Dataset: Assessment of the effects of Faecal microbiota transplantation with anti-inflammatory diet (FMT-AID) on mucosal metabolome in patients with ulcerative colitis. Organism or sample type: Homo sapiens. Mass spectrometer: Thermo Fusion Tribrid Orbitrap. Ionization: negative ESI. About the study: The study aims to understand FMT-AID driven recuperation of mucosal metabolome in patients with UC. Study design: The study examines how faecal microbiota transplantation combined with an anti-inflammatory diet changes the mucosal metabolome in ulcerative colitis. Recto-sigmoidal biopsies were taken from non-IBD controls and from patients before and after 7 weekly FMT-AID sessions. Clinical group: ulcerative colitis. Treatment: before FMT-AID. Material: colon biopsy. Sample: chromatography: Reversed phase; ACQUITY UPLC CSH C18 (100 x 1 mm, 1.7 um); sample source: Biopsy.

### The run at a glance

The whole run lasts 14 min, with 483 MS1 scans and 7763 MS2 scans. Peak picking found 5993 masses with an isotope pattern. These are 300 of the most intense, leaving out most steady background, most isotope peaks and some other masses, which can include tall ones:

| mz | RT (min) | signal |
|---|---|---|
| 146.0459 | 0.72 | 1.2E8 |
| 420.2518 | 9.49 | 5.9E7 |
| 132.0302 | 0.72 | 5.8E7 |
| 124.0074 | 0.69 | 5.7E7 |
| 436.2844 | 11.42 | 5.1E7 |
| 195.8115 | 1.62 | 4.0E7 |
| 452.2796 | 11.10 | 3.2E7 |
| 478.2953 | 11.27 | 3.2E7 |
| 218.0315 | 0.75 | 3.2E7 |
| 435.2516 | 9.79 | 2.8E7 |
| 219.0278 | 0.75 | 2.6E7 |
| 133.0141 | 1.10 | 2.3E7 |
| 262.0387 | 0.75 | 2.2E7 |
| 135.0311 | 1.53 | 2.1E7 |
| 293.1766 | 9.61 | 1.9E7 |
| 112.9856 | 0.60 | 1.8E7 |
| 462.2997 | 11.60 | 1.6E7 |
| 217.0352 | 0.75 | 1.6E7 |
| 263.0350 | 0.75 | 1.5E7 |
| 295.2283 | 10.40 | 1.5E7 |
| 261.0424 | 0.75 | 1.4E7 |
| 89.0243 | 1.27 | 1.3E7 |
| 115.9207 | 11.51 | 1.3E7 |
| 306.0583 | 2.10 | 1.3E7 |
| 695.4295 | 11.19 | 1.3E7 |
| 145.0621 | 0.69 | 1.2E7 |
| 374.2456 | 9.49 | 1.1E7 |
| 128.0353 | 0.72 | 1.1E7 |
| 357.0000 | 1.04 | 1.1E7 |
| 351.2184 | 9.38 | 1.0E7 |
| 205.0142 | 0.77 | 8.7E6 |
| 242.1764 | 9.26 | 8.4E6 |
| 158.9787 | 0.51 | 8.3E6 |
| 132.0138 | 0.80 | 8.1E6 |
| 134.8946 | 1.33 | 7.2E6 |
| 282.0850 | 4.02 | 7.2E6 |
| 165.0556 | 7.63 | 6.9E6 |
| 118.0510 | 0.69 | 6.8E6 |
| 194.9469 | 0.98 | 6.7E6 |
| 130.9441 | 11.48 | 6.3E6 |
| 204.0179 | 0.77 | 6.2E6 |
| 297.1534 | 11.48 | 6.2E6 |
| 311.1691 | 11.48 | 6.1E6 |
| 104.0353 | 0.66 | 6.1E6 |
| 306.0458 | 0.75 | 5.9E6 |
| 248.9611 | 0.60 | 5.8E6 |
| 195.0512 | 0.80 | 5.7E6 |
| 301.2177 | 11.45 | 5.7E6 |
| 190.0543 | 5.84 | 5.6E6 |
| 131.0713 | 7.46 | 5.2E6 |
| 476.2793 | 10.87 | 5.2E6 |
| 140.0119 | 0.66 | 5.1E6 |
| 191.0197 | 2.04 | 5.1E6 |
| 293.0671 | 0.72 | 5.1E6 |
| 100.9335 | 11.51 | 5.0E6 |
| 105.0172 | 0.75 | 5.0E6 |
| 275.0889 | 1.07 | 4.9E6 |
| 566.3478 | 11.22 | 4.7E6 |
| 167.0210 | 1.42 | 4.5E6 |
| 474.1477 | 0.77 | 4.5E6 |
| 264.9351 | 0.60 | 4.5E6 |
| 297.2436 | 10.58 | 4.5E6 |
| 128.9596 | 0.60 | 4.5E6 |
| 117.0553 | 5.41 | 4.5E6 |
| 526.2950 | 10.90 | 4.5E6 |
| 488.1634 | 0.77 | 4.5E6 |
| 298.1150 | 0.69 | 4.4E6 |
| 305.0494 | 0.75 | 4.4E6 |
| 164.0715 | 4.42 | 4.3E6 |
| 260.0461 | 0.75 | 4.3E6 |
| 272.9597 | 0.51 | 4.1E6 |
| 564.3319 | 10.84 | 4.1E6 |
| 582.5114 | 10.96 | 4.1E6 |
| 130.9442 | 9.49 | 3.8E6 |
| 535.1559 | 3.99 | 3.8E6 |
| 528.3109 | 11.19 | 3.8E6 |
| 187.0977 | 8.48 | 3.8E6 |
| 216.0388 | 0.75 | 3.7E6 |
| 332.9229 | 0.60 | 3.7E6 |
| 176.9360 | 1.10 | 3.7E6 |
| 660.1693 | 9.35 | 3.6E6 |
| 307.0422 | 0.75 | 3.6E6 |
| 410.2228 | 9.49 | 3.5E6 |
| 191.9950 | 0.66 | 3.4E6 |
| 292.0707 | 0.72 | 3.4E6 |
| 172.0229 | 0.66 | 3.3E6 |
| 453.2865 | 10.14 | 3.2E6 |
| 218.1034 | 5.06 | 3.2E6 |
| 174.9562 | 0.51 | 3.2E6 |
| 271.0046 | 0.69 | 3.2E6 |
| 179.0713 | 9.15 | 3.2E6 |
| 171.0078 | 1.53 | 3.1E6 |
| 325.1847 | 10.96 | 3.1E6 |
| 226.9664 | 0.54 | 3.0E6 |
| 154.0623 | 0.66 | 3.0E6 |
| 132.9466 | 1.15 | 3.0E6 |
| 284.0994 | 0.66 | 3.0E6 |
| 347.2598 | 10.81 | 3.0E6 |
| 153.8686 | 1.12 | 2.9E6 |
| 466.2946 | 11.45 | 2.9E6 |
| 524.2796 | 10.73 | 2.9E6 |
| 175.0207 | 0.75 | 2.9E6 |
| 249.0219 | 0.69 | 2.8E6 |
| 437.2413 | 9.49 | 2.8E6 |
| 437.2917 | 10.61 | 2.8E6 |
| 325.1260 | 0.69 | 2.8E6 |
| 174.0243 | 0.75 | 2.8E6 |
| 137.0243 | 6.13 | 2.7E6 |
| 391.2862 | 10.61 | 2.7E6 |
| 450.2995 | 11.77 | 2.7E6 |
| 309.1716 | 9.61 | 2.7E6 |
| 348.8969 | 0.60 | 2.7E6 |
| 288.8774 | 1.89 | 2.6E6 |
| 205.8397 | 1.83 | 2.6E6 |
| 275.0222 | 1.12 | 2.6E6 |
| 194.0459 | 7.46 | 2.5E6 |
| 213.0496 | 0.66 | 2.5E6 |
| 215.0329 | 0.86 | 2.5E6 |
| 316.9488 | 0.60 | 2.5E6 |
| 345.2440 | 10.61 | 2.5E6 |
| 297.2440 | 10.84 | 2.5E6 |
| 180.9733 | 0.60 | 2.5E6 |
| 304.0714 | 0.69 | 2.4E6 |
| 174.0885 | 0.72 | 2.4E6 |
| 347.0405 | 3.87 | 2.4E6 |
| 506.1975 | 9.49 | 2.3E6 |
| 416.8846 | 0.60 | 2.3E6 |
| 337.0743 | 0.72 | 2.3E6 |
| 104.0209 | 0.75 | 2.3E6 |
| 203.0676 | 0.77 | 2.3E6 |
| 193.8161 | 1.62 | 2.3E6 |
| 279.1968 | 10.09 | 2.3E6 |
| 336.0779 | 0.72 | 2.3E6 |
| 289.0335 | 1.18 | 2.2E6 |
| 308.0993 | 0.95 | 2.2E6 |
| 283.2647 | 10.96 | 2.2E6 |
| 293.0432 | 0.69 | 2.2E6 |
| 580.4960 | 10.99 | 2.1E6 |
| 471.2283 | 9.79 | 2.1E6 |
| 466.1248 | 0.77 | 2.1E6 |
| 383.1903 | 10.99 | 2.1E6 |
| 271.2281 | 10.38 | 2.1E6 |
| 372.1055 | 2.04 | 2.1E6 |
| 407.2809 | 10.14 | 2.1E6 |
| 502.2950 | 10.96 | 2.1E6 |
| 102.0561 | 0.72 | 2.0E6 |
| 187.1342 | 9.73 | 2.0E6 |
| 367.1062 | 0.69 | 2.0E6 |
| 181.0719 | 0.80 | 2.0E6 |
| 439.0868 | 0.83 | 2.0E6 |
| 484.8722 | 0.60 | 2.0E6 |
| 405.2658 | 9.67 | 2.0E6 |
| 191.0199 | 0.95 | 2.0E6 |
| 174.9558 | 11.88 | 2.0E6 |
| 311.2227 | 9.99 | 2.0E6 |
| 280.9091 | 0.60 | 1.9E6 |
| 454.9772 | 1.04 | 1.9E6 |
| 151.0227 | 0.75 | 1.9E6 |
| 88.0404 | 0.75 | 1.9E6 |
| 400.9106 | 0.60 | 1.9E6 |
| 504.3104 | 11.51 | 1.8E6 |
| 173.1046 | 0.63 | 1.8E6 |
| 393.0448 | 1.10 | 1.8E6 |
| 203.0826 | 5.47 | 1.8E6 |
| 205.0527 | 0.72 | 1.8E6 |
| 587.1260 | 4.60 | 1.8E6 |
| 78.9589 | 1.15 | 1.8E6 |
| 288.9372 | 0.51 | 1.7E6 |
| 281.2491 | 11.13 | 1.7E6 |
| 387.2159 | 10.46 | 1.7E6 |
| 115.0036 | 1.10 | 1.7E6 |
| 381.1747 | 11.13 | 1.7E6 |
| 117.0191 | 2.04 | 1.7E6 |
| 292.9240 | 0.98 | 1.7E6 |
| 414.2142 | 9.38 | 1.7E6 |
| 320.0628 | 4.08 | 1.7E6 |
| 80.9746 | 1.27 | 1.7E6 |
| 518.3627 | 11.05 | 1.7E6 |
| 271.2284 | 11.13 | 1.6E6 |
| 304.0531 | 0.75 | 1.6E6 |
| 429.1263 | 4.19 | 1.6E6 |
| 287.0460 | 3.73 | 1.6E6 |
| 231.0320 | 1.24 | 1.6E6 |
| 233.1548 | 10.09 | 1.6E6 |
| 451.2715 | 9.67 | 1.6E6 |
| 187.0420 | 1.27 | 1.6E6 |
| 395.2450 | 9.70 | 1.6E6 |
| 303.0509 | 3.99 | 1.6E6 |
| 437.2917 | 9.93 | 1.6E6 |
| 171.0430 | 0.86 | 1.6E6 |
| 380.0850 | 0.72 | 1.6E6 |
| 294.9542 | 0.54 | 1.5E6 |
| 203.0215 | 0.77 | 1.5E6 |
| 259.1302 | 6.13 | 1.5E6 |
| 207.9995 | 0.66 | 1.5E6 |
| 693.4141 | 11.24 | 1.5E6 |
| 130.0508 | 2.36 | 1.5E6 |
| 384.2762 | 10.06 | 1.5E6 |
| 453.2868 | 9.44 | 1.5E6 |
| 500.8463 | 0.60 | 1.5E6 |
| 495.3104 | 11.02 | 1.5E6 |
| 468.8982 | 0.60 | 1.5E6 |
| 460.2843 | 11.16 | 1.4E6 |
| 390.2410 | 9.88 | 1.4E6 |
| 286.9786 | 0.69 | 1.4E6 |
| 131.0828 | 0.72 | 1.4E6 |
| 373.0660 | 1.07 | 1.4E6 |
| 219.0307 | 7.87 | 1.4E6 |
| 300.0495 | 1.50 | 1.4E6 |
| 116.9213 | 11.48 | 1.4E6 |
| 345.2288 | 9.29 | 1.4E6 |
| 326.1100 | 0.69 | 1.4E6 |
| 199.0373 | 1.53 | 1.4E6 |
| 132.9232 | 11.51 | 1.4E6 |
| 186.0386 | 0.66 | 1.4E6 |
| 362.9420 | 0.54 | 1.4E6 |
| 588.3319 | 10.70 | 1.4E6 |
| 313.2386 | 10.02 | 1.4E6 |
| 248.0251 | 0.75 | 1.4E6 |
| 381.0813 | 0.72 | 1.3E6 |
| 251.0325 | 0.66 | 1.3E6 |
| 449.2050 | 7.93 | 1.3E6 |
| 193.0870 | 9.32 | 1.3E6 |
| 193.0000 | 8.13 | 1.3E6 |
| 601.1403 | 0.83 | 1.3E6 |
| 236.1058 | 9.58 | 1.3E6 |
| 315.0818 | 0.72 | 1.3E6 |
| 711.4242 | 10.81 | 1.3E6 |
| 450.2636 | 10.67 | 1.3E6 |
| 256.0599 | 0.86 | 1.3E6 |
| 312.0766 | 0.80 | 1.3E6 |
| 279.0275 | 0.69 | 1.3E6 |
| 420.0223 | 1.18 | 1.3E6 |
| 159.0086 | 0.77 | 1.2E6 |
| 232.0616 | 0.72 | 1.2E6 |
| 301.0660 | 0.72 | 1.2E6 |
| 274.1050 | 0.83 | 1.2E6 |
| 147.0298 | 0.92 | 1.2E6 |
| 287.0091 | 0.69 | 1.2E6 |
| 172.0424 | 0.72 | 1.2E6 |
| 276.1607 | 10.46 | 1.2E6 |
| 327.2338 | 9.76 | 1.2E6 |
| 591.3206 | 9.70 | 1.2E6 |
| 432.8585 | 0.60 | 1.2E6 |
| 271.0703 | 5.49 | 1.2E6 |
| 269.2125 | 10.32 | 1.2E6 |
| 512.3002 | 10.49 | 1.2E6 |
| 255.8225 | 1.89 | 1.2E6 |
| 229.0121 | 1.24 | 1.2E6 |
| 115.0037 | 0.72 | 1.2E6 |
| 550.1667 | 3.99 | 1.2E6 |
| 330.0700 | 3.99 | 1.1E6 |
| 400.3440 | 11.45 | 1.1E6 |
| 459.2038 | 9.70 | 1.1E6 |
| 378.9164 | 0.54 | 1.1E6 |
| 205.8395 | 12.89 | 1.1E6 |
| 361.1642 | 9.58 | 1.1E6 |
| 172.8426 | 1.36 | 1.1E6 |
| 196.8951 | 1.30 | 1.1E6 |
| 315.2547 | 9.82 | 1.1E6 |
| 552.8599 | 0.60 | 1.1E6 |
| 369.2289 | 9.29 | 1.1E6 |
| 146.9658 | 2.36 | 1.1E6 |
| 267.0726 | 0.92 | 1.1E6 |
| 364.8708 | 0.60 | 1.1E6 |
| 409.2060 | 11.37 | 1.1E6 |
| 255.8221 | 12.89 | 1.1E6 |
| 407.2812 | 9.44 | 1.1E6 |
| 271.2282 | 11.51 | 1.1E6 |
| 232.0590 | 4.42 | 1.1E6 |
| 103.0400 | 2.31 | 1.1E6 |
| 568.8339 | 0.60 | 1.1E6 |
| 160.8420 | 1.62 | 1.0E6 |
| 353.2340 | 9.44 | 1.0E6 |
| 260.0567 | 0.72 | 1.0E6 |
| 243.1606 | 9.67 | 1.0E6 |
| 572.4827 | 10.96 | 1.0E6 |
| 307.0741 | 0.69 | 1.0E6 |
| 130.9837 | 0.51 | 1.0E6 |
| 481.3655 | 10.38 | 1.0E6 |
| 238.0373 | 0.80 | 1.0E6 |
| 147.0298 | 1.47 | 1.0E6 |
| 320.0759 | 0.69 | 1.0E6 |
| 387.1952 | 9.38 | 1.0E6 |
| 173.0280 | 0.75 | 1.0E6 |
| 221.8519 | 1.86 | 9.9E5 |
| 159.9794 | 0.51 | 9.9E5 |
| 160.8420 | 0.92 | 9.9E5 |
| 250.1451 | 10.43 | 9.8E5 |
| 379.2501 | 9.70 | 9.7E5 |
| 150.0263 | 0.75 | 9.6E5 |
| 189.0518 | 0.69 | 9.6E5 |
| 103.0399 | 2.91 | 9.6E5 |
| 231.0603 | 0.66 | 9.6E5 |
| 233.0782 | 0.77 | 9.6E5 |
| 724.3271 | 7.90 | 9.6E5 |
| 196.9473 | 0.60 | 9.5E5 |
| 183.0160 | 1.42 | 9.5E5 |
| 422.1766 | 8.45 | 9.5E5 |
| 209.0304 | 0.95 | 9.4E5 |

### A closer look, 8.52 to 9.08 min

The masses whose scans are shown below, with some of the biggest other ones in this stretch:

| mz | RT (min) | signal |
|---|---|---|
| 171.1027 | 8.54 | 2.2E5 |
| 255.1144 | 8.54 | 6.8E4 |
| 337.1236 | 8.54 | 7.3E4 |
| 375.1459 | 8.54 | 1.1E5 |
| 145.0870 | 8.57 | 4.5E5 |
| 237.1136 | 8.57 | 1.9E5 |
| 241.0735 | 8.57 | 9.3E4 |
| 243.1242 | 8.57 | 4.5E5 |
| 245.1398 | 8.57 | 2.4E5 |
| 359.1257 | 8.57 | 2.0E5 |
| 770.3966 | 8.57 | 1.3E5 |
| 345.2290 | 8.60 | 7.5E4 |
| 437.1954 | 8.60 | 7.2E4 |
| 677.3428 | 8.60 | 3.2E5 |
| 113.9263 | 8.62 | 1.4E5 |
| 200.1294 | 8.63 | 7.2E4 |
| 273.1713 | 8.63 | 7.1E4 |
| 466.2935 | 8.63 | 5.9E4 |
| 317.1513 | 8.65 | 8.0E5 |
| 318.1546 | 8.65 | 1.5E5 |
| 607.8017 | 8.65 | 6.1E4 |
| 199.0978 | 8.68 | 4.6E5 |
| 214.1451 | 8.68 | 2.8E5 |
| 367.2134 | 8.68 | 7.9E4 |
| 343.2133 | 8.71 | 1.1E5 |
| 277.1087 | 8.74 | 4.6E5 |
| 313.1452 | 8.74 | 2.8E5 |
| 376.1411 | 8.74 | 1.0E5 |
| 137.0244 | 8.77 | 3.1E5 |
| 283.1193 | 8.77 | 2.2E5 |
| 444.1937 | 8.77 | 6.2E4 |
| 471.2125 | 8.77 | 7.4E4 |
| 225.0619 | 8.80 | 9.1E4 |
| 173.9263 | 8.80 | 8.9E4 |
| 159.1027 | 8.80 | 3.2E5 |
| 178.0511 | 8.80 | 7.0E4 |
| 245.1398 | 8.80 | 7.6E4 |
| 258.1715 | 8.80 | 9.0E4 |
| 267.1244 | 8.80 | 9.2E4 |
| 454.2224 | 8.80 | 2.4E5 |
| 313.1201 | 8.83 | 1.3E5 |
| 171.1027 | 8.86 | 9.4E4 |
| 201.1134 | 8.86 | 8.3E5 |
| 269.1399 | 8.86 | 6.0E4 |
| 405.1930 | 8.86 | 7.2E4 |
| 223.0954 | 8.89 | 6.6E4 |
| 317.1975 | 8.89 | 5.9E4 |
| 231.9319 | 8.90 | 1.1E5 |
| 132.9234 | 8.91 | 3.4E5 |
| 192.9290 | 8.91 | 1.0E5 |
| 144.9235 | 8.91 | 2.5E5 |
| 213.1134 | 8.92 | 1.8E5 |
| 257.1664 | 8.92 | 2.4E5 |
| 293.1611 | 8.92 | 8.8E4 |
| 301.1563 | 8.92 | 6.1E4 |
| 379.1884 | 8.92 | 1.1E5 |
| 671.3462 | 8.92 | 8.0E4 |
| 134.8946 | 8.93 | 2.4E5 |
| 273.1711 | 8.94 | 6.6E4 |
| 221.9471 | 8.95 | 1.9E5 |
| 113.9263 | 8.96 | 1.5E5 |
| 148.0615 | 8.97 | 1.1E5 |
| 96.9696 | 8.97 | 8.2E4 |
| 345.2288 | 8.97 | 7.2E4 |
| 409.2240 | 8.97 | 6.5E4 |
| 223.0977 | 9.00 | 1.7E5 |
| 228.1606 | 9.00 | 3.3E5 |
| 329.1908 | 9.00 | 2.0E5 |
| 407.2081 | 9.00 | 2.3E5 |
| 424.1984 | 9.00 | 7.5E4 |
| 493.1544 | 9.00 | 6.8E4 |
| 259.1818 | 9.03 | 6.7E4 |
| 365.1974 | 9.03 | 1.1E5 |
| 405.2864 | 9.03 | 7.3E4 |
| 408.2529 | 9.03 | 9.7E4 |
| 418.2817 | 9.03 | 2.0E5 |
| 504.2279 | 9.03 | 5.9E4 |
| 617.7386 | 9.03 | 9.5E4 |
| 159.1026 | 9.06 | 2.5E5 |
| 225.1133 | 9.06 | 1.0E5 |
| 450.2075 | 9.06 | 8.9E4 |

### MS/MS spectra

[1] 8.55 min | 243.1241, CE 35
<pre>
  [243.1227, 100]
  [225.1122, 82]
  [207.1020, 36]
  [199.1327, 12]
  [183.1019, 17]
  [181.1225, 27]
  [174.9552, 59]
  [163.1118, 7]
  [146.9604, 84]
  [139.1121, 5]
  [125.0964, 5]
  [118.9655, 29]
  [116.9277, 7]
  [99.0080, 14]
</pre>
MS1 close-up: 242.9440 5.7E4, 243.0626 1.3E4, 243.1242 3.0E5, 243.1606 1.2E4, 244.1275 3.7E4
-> Precursor loses H2O to 225.1122, 2 H2O to 207.1020, CO2 to 199.1327, C2H4O2 to 183.1019. No confident formula. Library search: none.

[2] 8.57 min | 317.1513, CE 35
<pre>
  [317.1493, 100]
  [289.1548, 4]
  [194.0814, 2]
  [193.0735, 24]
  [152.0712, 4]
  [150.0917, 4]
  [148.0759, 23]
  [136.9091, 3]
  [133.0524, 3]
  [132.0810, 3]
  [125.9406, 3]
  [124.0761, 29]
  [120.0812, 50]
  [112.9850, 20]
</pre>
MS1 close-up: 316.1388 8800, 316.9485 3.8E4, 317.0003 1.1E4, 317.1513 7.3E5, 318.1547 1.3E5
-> Tentative composition C17H21N2O4-. (p = 0.90)

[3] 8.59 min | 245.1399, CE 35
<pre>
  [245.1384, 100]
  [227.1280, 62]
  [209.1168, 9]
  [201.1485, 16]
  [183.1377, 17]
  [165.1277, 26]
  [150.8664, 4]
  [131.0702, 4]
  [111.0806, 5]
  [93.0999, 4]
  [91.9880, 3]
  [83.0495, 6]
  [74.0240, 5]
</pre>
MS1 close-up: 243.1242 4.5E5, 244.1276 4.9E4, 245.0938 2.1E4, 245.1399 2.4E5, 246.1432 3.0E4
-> Precursor loses H2O to 227.1280, 2 H2O to 209.1168, CO2 to 201.1485. Tentatively 5-hydroxydodecanedioic acid, O=C(O)CCCCCCC(O)CCCC(=O)O or a related isomer (C12H22O5, [M-H]-). (p = 0.50).
Ranked candidates for C12H22O5 [M-H]-: 5-hydroxydodecanedioic acid, O=C(O)CCCCCCC(O)CCCC(=O)O (0.20) | 6-hydroxydodecanedioic acid, O=C(O)CCCCCC(O)CCCCC(=O)O (0.16) | 4-hydroxydodecanedioic acid, O=C(O)CCCCCCCC(O)CCC(=O)O (in silico) (0.06) | not listed (0.58)

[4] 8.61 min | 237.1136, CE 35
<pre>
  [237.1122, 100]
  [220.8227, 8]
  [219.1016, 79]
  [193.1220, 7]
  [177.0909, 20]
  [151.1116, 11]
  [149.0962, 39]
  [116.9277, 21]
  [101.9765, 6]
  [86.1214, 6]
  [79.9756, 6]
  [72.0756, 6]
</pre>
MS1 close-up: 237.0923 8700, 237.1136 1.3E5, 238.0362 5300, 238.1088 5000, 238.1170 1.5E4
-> The ion is C13H17O4-. (p = 0.97)

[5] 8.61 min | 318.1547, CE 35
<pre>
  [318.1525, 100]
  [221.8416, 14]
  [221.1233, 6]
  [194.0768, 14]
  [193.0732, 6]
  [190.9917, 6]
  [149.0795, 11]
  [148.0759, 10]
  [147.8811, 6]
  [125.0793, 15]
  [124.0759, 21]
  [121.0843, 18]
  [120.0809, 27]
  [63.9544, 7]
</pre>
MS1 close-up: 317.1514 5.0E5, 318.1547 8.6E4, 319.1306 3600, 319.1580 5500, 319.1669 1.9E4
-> Tentative composition C17H21N2O4-. The selected precursor is its M+1 isotope peak.

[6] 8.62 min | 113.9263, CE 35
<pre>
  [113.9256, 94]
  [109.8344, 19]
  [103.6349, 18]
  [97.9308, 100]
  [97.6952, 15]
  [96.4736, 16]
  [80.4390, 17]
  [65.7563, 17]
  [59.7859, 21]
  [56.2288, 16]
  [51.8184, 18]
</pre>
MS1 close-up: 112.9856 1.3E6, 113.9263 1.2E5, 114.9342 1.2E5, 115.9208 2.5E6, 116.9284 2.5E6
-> Likely inorganic or metal-containing ion. A better scan would help confirm this. (p = 0.78)

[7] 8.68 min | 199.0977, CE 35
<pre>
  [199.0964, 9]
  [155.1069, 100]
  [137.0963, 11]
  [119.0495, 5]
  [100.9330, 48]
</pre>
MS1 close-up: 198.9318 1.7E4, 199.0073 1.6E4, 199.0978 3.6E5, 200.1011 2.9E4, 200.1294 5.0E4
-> Likely formula C10H16O4 ([M-H]-, ion C10H15O4-). (p = 0.95).
Ranked candidates for C10H16O4 [M-H]-: 2,7-dimethyloct-4-enedioic acid, CC(CC=CCC(C)C(=O)O)C(=O)O (0.18) | 2,6R-Dimethyl-2E-octen-1,8-dioic acid, CC(=CCCC(C)CC(=O)O)C(=O)O (0.06) | 2,4,6-trimethylhept-2-enedioic acid, CC(=CC(C)CC(C)C(=O)O)C(=O)O (0.03) | not listed (0.73)

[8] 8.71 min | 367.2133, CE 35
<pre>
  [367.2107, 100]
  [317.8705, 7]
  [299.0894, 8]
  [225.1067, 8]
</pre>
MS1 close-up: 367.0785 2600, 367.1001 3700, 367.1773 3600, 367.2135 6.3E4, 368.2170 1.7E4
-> Tentative composition C20H31O6-. Another ion of the same compound would help confirm this.

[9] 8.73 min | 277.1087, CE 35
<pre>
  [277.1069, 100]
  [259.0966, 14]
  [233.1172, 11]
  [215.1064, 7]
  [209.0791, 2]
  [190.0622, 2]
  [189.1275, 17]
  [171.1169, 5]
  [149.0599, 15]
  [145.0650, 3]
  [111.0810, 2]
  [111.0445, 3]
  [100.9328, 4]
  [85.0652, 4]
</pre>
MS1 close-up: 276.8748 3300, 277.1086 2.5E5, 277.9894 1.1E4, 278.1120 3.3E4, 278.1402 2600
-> Likely formula C15H18O5 ([M-H]-, ion C15H17O5-). (p = 0.98)

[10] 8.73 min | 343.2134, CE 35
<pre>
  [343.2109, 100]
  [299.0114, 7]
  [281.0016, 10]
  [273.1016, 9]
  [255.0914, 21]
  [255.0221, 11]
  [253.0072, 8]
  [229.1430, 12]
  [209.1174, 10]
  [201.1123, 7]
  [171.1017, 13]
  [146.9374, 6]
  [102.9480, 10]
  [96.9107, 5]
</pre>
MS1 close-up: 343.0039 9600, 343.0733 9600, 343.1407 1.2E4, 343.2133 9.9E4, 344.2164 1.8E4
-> Tentative composition C18H31O6-. This spectrum alone may not be enough to confirm it.

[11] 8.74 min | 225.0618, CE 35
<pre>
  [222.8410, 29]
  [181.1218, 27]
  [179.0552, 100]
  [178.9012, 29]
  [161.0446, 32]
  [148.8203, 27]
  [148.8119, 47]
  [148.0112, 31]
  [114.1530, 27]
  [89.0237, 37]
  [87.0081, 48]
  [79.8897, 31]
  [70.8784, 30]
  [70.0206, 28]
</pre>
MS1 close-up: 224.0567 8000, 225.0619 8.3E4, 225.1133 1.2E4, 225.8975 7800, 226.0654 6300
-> Precursor loses CH2O2 to 179.0552, CH2O2 + H2O to 161.0446. The ion is C7H13O8-. Some main peaks are unassigned, so the spectrum may be mixed.

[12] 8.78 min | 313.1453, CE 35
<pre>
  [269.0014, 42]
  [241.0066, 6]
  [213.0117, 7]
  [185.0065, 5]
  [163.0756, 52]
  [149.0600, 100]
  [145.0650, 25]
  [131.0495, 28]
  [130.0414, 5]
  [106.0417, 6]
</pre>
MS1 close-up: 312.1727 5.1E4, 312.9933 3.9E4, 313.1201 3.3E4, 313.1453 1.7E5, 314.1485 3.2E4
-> The ion is C19H21O4-. (p = 0.91)

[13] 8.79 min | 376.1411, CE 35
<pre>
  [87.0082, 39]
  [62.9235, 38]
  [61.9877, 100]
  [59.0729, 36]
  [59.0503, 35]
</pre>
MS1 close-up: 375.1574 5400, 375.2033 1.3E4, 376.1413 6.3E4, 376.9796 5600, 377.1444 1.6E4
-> Tentative composition C19H22NO7-. (p = 0.59)

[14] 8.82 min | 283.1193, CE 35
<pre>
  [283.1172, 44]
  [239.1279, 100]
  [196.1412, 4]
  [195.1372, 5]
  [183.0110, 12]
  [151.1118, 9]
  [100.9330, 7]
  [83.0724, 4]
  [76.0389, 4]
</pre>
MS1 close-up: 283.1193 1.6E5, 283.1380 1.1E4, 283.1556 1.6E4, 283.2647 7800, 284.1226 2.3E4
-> Precursor loses CO2 to 239.1279. Tentative composition C14H19O6-. Another ion of the same compound would help confirm this. (p = 0.63)

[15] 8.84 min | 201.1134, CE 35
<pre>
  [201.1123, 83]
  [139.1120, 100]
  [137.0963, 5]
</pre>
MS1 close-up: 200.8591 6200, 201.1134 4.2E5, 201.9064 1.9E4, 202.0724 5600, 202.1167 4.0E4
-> Likely formula C10H18O4 ([M-H]-, ion C10H17O4-). (p = 1.00) Class: Fatty Acyls.

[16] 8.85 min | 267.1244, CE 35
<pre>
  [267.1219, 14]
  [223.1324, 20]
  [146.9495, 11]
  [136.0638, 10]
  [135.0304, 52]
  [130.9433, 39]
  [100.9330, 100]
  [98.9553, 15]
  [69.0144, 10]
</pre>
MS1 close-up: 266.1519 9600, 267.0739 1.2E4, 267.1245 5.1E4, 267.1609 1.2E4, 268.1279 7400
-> Precursor loses CO2 to 223.1324. No confident formula. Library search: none.

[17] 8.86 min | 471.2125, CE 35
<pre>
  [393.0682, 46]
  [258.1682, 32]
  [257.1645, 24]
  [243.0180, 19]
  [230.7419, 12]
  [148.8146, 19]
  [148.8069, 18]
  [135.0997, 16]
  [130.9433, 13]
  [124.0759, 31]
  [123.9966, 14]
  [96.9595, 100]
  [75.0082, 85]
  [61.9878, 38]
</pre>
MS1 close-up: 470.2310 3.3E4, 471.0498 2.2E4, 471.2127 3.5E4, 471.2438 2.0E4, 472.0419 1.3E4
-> No confident formula. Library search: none. The spectrum may be mixed.

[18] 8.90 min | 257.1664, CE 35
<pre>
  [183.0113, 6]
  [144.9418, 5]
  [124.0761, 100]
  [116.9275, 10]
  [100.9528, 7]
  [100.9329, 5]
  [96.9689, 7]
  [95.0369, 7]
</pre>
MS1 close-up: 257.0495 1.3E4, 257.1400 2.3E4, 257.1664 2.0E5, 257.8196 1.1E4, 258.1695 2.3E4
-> Candidate ion formulas, none certain: C16H21N2O-, score 0.66. If right, neutral C16H22N2O, [M-H]-. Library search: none.

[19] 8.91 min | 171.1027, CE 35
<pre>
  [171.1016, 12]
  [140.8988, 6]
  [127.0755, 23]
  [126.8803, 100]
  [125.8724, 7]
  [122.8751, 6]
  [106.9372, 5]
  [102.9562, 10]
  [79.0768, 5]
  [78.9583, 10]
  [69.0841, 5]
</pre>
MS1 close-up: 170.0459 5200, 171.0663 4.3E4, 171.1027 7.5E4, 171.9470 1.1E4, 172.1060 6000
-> The ion is C9H15O3-. Possibly formed in the source. Some main peaks are unassigned, so the spectrum may be mixed.

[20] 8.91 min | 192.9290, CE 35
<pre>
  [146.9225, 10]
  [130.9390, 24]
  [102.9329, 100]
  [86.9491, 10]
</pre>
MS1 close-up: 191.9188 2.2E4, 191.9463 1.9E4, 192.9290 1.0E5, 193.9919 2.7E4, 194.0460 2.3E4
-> Likely inorganic or metal-containing ion. (p = 0.80)

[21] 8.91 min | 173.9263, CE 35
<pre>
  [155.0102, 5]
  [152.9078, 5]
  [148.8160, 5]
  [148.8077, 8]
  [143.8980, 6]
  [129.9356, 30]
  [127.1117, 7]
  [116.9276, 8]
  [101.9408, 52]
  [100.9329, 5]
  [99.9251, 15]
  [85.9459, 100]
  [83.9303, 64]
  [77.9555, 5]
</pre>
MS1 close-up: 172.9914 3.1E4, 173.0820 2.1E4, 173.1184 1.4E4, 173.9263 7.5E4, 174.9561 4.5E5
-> Likely inorganic or metal-containing ion. (p = 0.80)

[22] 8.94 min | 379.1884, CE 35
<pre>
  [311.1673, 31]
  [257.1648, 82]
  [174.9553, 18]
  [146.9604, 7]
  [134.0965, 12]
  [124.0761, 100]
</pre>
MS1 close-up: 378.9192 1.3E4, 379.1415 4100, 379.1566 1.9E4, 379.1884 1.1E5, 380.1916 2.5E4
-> No confident formula. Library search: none.

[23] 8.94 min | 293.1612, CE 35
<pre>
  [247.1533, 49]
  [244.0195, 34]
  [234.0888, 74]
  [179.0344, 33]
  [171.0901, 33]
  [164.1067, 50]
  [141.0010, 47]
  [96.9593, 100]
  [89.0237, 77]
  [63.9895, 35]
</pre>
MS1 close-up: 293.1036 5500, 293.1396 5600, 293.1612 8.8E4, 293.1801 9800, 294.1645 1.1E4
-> Precursor loses CH2O2 to 247.1533. Tentative composition C13H25O7-.

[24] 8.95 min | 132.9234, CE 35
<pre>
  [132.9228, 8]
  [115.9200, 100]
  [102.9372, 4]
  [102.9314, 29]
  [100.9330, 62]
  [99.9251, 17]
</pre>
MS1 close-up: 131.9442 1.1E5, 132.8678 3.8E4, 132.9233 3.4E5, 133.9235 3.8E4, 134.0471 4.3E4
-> Likely inorganic or metal-containing ion. (p = 0.80)

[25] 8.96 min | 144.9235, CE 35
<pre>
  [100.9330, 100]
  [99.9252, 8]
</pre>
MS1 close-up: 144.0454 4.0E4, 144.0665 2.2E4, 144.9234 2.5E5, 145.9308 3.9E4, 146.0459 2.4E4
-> Likely inorganic or metal-containing ion. (p = 0.80)

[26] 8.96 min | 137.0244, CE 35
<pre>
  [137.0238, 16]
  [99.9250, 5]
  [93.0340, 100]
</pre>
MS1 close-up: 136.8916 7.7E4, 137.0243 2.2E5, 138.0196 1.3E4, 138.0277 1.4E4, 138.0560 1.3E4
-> Precursor loses CO2 to 93.0340. The ion is C7H5O3-. A better scan would help confirm this. (p = 0.98)

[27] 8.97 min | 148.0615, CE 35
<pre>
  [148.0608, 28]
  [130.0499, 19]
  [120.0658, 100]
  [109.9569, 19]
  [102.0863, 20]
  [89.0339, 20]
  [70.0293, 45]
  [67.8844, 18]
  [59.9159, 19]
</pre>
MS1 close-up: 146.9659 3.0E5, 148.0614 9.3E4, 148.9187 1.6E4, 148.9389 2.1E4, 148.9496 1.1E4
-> Precursor loses H2O to 130.0499, CO to 120.0658. Tentative composition C5H10NO4-. (p = 0.73)

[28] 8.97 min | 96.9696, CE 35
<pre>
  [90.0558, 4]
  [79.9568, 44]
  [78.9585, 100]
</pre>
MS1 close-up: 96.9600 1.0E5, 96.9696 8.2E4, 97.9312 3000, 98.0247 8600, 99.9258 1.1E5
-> Likely inorganic or metal-containing ion. (p = 0.65) The spectrum may be mixed.

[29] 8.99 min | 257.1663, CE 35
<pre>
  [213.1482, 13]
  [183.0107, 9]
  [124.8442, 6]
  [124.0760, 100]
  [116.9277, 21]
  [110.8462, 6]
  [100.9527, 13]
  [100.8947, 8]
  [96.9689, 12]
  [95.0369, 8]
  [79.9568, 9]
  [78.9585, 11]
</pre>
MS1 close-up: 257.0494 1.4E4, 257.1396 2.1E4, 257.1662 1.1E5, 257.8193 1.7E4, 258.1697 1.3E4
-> Candidate ion formulas, none certain: C16H21N2O-, score 0.35. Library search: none.

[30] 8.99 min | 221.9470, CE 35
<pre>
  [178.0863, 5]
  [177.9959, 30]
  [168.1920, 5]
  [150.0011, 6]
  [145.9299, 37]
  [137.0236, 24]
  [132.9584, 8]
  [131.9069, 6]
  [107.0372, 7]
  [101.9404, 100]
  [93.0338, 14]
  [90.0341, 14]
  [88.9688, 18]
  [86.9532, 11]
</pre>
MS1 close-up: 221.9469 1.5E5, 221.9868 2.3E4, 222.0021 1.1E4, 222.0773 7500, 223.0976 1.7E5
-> Reads as iron adduct ion (FeC4H6O7-). (p = 0.80)

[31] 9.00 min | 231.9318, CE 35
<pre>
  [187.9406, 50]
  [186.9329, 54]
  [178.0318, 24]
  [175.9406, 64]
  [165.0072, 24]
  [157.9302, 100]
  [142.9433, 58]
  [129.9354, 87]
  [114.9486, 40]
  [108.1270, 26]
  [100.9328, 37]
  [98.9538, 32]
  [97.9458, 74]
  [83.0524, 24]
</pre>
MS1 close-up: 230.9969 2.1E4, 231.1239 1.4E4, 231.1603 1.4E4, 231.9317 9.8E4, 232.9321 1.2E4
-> Likely inorganic or metal-containing ion. (p = 0.80)

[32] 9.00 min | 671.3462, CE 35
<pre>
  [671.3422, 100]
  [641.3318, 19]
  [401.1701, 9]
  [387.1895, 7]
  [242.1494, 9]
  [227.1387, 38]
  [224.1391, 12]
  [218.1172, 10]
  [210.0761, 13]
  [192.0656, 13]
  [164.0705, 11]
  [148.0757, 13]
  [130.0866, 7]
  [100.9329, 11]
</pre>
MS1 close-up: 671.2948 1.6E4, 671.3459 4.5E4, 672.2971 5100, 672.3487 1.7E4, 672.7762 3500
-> Precursor loses CH2O to 641.3318. Candidate ion formulas, none certain: C38H47N4O7-, score 0.17. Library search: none.

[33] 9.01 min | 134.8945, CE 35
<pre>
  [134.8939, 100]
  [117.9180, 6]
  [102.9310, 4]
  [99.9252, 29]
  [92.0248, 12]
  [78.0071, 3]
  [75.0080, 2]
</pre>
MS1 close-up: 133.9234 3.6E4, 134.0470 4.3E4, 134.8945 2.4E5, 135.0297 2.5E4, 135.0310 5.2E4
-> Likely inorganic or metal-containing ion. (p = 0.80)

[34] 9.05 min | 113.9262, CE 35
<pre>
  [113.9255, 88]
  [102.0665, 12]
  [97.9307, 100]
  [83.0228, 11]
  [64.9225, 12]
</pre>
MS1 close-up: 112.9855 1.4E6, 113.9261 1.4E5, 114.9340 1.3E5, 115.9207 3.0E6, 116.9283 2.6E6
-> Likely inorganic or metal-containing ion. (p = 0.65)

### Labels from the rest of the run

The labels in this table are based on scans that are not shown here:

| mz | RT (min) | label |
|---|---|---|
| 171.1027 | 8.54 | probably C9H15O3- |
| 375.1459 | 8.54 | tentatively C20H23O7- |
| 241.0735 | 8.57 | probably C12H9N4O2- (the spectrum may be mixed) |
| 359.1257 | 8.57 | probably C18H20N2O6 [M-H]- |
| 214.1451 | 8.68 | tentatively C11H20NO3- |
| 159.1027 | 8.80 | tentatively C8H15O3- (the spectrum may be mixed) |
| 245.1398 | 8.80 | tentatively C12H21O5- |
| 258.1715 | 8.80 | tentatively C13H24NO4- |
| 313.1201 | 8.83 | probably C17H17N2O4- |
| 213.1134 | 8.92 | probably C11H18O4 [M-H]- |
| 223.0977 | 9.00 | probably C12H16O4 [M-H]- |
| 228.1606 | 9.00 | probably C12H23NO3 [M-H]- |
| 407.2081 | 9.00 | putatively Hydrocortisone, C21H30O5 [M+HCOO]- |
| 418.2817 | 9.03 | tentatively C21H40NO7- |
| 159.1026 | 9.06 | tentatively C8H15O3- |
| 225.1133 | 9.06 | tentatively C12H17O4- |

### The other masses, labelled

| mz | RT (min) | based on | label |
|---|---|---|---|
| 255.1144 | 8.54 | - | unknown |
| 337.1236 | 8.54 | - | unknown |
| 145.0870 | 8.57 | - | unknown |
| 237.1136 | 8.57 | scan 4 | C13H17O4- |
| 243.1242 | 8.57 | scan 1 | unknown |
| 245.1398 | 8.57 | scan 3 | tentatively 5-hydroxydodecanedioic acid or an isomer, C12H22O5 [M-H]- |
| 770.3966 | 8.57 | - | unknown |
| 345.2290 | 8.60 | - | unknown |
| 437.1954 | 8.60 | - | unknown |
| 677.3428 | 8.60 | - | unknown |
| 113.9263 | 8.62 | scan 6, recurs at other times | probably an inorganic or metal-containing ion (perhaps background, or a peak's tail) |
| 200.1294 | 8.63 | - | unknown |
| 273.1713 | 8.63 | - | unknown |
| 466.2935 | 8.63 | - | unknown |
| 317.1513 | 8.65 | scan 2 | tentatively C17H21N2O4- |
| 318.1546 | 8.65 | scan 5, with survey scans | probably an isotope peak of 317.1513 |
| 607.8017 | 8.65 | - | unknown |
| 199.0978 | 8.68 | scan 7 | probably C10H16O4 [M-H]- |
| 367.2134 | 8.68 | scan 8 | tentatively C20H31O6- |
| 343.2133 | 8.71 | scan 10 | tentatively C18H31O6- |
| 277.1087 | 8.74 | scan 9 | probably C15H18O5 [M-H]- |
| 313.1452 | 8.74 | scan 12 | C19H21O4- |
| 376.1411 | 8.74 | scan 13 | tentatively C19H22NO7- |
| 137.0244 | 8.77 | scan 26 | probably C7H5O3- |
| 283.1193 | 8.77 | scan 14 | tentatively C14H19O6- |
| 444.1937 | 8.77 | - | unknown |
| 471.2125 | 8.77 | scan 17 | unknown |
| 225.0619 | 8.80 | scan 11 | probably C7H13O8- (the spectrum may be mixed) |
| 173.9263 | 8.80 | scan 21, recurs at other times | probably an inorganic or metal-containing ion (perhaps background, or a peak's tail) |
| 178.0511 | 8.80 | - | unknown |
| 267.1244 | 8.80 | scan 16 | unknown |
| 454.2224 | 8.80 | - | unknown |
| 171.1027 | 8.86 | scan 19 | probably C9H15O3- (the spectrum may be mixed) |
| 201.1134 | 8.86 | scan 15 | probably C10H18O4 [M-H]- |
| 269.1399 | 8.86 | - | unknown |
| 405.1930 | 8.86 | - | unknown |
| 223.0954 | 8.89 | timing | probably [M+Na-2H]- of the molecule that gives 201.1134 (C10H18O4) |
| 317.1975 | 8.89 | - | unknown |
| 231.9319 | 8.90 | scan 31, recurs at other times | probably an inorganic or metal-containing ion (perhaps background, or a peak's tail) |
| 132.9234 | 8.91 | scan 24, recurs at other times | probably an inorganic or metal-containing ion (perhaps background, or a peak's tail) |
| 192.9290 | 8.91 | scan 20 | probably an inorganic or metal-containing ion |
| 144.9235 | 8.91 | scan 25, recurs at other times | probably an inorganic or metal-containing ion (perhaps background, or a peak's tail) |
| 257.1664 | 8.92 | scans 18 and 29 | unknown |
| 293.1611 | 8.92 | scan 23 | tentatively C13H25O7- |
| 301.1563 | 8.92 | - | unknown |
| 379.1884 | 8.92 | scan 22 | unknown |
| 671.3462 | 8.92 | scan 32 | unknown |
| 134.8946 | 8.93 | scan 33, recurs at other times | probably an inorganic or metal-containing ion (perhaps background, or a peak's tail) |
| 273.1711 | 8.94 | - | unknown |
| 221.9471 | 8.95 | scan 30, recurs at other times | probably an iron adduct ion (perhaps background, or a peak's tail) |
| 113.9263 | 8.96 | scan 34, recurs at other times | probably an inorganic or metal-containing ion (perhaps background, or a peak's tail) |
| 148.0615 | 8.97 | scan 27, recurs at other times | tentatively C5H10NO4- (perhaps background, or a peak's tail) |
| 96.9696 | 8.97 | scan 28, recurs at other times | probably an inorganic or metal-containing ion (perhaps background, or a peak's tail) |
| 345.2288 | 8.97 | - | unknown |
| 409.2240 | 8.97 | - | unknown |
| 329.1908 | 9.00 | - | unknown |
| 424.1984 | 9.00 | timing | probably [M+NO3]- of the molecule that gives 407.2081 (putatively Hydrocortisone) |
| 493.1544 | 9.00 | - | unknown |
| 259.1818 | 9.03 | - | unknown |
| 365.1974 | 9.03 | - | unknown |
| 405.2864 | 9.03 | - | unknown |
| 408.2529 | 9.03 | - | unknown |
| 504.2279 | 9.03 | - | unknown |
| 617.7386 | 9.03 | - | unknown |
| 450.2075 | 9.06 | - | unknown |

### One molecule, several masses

- At 8.86 min, 2 masses probably come from one molecule, C10H18O4: 201.1134 [M-H]- and 223.0954 [M+Na-2H]-.
- At 9.00 min, 2 masses probably come from one molecule, putatively Hydrocortisone (C21H30O5): 407.2081 [M+HCOO]- and 424.1984 [M+NO3]-.